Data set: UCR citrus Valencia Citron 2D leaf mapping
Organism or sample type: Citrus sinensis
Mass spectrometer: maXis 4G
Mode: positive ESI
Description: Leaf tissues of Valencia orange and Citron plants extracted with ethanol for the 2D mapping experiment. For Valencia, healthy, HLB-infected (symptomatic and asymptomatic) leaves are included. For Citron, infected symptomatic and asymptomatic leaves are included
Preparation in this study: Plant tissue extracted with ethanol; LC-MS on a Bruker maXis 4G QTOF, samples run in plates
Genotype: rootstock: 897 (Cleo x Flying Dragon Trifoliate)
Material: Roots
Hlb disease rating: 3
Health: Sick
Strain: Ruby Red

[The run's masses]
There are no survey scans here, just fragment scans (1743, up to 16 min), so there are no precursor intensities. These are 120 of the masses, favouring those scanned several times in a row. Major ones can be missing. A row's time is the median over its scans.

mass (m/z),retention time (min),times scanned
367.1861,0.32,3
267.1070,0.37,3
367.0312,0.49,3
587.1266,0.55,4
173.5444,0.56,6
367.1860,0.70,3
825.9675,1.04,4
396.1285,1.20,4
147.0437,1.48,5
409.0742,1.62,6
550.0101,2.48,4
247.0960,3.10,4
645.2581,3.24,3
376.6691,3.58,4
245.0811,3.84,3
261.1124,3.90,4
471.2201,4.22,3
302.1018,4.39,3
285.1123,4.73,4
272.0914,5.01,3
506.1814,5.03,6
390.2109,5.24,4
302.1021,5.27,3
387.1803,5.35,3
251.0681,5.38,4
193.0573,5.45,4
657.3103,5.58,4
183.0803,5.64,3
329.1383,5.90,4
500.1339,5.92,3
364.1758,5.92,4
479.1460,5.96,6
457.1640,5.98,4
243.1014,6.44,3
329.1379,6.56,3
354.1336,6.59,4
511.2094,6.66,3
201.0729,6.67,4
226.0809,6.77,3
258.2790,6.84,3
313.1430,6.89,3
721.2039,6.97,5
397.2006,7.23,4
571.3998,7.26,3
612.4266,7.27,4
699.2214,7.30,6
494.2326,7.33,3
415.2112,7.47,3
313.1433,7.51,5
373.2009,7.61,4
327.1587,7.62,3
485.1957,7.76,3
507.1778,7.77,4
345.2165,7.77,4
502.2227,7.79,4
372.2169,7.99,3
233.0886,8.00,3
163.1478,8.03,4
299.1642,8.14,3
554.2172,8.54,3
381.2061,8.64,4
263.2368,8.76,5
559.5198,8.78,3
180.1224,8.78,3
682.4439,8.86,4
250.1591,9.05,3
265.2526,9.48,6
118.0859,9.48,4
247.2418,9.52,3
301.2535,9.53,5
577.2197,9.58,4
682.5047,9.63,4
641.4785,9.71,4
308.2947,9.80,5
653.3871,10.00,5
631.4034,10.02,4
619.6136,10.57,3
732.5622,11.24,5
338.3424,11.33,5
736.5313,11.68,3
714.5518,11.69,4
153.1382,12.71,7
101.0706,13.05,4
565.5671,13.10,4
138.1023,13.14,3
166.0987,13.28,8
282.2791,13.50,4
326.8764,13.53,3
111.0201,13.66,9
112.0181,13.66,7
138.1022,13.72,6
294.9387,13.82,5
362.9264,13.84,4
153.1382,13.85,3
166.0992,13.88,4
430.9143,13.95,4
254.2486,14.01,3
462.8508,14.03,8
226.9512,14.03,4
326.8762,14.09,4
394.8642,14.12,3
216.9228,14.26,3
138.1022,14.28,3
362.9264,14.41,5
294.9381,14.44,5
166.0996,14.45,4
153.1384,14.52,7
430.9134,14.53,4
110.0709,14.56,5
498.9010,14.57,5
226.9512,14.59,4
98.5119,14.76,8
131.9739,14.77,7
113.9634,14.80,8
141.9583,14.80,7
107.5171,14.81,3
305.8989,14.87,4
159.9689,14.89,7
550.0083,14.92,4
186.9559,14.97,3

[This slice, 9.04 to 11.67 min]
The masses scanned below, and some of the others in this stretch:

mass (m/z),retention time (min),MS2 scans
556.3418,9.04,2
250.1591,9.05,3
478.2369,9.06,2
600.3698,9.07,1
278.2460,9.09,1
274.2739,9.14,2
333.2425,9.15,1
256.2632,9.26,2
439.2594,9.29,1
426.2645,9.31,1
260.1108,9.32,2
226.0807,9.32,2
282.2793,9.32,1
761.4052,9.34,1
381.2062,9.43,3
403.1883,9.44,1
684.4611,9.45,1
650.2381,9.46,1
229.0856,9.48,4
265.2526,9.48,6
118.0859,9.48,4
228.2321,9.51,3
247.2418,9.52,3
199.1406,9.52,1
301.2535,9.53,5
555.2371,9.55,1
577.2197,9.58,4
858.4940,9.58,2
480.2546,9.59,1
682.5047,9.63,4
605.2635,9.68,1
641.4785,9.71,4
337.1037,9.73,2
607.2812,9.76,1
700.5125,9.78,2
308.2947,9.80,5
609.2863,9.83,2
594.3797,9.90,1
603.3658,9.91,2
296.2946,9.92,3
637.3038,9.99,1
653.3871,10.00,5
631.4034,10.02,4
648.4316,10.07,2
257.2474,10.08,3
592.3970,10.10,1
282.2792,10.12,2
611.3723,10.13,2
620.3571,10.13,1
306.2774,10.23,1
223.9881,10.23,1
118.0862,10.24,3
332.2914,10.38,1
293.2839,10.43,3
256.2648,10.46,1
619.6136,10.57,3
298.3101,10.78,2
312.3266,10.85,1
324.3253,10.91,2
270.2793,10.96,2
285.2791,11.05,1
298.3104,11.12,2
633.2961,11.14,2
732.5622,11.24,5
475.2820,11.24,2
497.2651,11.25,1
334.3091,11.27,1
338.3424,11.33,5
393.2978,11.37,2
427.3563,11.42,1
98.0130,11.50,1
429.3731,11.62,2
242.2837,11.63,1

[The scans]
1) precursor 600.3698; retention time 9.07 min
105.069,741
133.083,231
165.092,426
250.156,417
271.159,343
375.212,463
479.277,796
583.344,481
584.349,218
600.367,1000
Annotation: Precursor loses NH3 to 583.344.

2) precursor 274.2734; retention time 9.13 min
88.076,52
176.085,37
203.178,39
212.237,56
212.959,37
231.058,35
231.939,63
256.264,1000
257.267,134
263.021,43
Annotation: Precursor loses H2O to 256.264. Best ion formula, uncertain: C16H36NO2+. This scan alone may not settle the call. Confidence 0.88.

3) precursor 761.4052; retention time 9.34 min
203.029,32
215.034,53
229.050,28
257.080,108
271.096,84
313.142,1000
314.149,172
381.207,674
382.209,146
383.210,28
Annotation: Assigned product ions: 381.207 C24H29O4+, 313.142 C19H21O4+, 271.096 C16H15O4+, 257.080 C15H13O4+. Composition C48H57O8+; not identified further. Confidence 0.98. Class: Coumarins and derivatives.

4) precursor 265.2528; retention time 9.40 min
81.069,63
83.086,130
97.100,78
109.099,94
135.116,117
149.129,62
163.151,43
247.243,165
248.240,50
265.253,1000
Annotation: Fragment formulas: 247.243 C18H31+, 135.116 C10H15+, 97.100 C7H13+, 83.086 C6H11+. Composition C18H33O+; not identified further. Confidence 1.00.

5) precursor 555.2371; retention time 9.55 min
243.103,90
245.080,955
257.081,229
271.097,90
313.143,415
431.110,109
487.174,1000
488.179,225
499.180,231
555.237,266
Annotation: Peaks explained: 487.174 C29H27O7+, 313.143 C19H21O4+, 257.081 C15H13O4+, 245.080 C14H13O4+. Likely formula C34H34O7 ([M+H]+, ion C34H35O7+). Confidence 0.91.

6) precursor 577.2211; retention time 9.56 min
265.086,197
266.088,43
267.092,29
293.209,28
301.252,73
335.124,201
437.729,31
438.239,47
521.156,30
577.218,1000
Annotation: Appears at about the same time as scan 5, and together they fit one molecule, C34H34O7, as [M+H]+ there and [M+Na]+ here. The ion is then C34H34NaO7+.
Ranked candidates for C34H34O7 [M+Na]+: C=CC(C)(C)c1c2c3c(c4ccc(=O)oc14)OC(C)(C=Cc1c(OC)ccc4ccc(=O)oc14)CC3CC(C)(C)O2 11%; C=CC(C)(C)c1c2c3c(c4ccc(=O)oc14)OC(C)(C=Cc1cc4ccc(=O)oc4cc1OC)CC3CC(C)(C)O2 (in silico) 6%; other 83%

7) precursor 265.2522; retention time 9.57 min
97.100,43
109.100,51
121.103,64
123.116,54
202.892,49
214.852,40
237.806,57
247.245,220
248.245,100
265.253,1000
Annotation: Peaks explained: 123.116 C9H15+, 109.100 C8H13+. Composition C18H33O+; not identified further.

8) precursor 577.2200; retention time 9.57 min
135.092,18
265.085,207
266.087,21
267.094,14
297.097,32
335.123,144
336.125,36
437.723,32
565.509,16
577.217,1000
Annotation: Comes out with scan 5, and the two masses fit one molecule, C34H34O7, as [M+H]+ there and [M+Na]+ here. The ion is then C34H34NaO7+.
Ranked candidates for C34H34O7 [M+Na]+: C=CC(C)(C)c1c2c3c(c4ccc(=O)oc14)OC(C)(C=Cc1c(OC)ccc4ccc(=O)oc14)CC3CC(C)(C)O2 11%; C=CC(C)(C)c1c2c3c(c4ccc(=O)oc14)OC(C)(C=Cc1cc4ccc(=O)oc4cc1OC)CC3CC(C)(C)O2 (in silico) 6%; other 83%

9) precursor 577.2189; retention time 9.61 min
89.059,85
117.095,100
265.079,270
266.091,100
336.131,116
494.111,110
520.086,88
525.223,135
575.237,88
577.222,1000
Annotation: Elutes with scan 5, and together they fit one molecule, C34H34O7, as [M+H]+ there and [M+Na]+ here. The ion is then C34H34NaO7+.

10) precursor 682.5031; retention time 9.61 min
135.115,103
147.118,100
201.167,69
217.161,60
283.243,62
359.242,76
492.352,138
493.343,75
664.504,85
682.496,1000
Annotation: Fragments: 359.242 C19H35O6+, 283.243 C21H31+, 147.118 C11H15+, 135.115 C10H15+. Best ion formula, uncertain: C42H68NO6+.

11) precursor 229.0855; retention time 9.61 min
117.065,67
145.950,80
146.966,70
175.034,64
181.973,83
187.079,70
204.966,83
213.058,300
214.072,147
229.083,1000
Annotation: Composition C14H13O3+; not identified further. This scan alone may not settle the call.

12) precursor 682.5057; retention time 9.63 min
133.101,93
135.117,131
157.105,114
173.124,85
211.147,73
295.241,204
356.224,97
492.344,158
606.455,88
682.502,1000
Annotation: Fragments with one fitting formula: 135.117 C10H15+, 133.101 C10H13+.

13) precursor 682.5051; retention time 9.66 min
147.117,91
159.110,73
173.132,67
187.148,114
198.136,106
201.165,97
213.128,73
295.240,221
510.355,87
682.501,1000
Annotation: Assigned product ions: 295.240 C22H31+, 187.148 C14H19+. Best ion formula, uncertain: C42H68NO6+. Confidence 0.58.

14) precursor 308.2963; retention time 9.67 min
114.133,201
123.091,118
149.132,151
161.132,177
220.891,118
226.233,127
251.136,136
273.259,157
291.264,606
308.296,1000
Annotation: Precursor loses H2O + NH3 to 273.259. Best ion formula, uncertain: C20H38NO+. This scan alone may not settle the call. Much of the strong signal is not assigned to this ion.

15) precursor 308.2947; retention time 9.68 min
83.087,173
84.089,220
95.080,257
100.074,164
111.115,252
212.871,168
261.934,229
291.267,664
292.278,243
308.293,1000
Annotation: Precursor loses NH3 to 291.267. Best ion formula, uncertain: C20H38NO+. Much of the strong signal is not assigned to this ion.

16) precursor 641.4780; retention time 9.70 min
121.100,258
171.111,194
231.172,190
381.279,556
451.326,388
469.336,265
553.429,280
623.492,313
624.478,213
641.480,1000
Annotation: Fragments: 553.429 C36H57O4+, 381.279 C26H37O2+, 231.172 C16H23O+. Best ion formula, uncertain: C40H65O6+.

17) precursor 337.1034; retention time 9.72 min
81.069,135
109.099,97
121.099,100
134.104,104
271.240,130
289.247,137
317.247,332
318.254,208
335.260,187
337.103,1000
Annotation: Unknown.

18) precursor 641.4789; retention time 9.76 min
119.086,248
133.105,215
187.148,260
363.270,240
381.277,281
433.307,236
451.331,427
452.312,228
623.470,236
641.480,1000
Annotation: Precursor loses H2O to 623.470. Fragments with one fitting formula: 119.086 C9H11+.

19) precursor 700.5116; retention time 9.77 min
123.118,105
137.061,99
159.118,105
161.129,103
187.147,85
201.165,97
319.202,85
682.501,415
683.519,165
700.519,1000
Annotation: Precursor loses H2O to 682.501. Fragments with one fitting formula: 159.118 C12H15+, 123.118 C9H15+.

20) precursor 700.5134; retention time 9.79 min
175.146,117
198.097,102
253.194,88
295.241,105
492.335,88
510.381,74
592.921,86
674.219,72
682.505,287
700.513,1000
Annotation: Precursor loses H2O to 682.505.

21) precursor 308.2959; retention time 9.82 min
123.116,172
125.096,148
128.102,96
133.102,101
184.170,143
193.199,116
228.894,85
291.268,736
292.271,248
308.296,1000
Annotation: Precursor loses NH3 to 291.268. Assigned product ions: 291.268 C20H35O+, 125.096 C8H13O+, 123.116 C9H15+. A weak lead: FA 20:2 amide, C20H37NO, [M+H]+. Confidence 0.58.

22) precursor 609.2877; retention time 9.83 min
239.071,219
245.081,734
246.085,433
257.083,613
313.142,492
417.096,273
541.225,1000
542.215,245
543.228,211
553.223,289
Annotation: Precursor loses C4H8 to 553.223, C5H8 to 541.225.

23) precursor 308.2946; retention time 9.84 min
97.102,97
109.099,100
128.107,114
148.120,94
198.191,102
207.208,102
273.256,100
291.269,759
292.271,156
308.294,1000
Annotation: Precursor loses NH3 to 291.269, H2O + NH3 to 273.256. A weak lead: FA 20:2 amide, C20H37NO, [M+H]+. Confidence 0.62.

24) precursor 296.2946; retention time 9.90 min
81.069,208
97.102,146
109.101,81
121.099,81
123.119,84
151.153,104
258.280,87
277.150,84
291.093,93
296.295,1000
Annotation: Assigned product ions: 258.280 C16H36NO+, 109.101 C8H13+, 97.102 C7H13+, 81.069 C6H9+. Best ion formula, uncertain: C19H38NO+.

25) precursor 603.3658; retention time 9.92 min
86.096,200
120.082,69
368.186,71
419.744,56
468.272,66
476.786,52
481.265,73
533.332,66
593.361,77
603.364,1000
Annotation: Fragments with one fitting formula: 120.082 C8H10N+, 86.096 C5H12N+.

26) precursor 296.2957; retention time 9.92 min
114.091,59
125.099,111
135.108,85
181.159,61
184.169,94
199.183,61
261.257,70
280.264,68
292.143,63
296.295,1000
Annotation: Precursor loses H2O + NH3 to 261.257. Best ion formula, uncertain: C19H38NO+. This scan alone may not settle the call.

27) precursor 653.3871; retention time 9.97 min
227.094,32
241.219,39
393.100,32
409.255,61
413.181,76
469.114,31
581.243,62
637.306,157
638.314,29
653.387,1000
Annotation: Composition C33H58NaO11+; not identified further. This scan alone may not settle the call.

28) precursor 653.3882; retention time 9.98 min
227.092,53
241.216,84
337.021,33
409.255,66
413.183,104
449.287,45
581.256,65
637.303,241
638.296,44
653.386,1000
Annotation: Composition C33H58NaO11+; not identified further. This scan alone may not settle the call.

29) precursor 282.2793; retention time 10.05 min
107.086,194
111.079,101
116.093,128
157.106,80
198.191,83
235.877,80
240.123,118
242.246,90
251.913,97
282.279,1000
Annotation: Fragments: 111.079 C7H11O+, 107.086 C8H11+. Best ion formula, uncertain: C18H36NO+.

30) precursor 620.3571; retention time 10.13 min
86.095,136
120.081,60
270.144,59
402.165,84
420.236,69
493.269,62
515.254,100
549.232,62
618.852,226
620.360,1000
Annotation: Fragments with one fitting formula: 120.081 C8H10N+, 86.095 C5H12N+.

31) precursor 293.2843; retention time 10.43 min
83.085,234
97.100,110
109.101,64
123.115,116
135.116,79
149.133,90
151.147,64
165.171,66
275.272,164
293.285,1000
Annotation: Fragments: 275.272 C20H35+, 83.085 C6H11+. Composition C20H37O+; not identified further. Confidence 0.99.

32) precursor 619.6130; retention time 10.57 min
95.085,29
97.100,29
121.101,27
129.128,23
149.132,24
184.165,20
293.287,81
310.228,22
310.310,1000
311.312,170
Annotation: Composition C40H79N2O2+; not identified further. Confidence 0.95.

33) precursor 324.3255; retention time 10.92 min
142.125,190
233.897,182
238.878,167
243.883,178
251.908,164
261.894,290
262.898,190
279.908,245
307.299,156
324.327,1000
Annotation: Precursor loses NH3 to 307.299.

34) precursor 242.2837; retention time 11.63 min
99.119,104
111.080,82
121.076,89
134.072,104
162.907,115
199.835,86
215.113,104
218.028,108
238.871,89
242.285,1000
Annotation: Best ion formula, uncertain: C16H36N+.

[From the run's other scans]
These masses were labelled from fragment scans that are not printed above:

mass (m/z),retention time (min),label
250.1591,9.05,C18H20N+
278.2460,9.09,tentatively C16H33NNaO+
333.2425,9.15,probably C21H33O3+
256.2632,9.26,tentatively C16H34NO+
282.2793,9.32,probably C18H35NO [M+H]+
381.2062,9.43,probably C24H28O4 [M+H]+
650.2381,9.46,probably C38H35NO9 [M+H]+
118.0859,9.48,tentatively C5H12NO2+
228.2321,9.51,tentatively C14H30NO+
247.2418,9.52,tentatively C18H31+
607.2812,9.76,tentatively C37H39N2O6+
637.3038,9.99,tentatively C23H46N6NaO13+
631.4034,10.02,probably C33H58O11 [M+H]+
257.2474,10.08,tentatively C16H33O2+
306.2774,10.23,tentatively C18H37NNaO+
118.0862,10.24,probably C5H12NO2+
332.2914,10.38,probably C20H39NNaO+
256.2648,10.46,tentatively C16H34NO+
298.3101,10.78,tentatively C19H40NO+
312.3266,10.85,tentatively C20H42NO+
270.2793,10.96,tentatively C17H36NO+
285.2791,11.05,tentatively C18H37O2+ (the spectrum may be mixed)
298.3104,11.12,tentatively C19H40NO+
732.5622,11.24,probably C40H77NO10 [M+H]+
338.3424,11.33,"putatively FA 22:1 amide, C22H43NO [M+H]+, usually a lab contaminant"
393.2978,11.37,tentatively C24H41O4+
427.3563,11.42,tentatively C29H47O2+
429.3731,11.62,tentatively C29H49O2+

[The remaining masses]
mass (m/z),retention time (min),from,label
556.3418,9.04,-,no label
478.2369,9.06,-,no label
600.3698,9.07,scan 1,no label
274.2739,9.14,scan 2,tentatively C16H36NO2+
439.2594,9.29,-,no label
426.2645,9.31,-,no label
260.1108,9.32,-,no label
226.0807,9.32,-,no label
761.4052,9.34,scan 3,C48H57O8+
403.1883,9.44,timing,probably [M+Na]+ of the molecule that gives 381.2062 (C24H28O4)
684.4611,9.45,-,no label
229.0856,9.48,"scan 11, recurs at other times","probably C14H13O3+ (perhaps background, or a peak's tail)"
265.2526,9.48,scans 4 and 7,C18H33O+
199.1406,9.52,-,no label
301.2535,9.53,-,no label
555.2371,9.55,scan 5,probably C34H34O7 [M+H]+
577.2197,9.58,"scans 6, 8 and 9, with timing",probably [M+Na]+ of the molecule that gives 555.2371 (C34H34O7)
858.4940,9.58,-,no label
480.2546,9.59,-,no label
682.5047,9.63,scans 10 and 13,tentatively C42H68NO6+
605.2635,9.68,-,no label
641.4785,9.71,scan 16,tentatively C40H65O6+
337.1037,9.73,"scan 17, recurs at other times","no label (perhaps background, or a peak's tail)"
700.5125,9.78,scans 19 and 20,no label
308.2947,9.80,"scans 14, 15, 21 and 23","tentatively FA 20:2 amide, C20H37NO [M+H]+"
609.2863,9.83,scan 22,no label
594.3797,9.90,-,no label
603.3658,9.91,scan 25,no label
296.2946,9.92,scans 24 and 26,tentatively C19H38NO+
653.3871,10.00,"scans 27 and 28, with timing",probably [M+Na]+ of the molecule that gives 631.4034 (C33H58O11)
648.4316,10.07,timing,probably [M+NH4]+ of the molecule that gives 631.4034 (C33H58O11)
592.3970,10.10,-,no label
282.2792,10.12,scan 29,tentatively C18H36NO+
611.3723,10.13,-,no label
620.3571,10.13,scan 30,no label
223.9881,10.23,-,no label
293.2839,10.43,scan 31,C20H37O+
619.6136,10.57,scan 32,C40H79N2O2+
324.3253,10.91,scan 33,no label
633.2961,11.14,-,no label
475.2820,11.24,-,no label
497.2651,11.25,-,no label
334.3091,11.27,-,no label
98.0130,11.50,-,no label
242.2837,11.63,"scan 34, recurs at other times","tentatively C16H36N+ (perhaps background, or a peak's tail)"

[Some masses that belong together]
- At 9.43 min, 2 masses probably come from one molecule, C24H28O4: 381.2062 [M+H]+ and 403.1883 [M+Na]+.
- At 9.55 min, 2 masses probably come from one molecule, C34H34O7: 555.2371 [M+H]+ and 577.2197 [M+Na]+.
- At 10.02 min, 3 masses probably come from one molecule, C33H58O11: 631.4034 [M+H]+, 653.3871 [M+Na]+ and 648.4316 [M+NH4]+.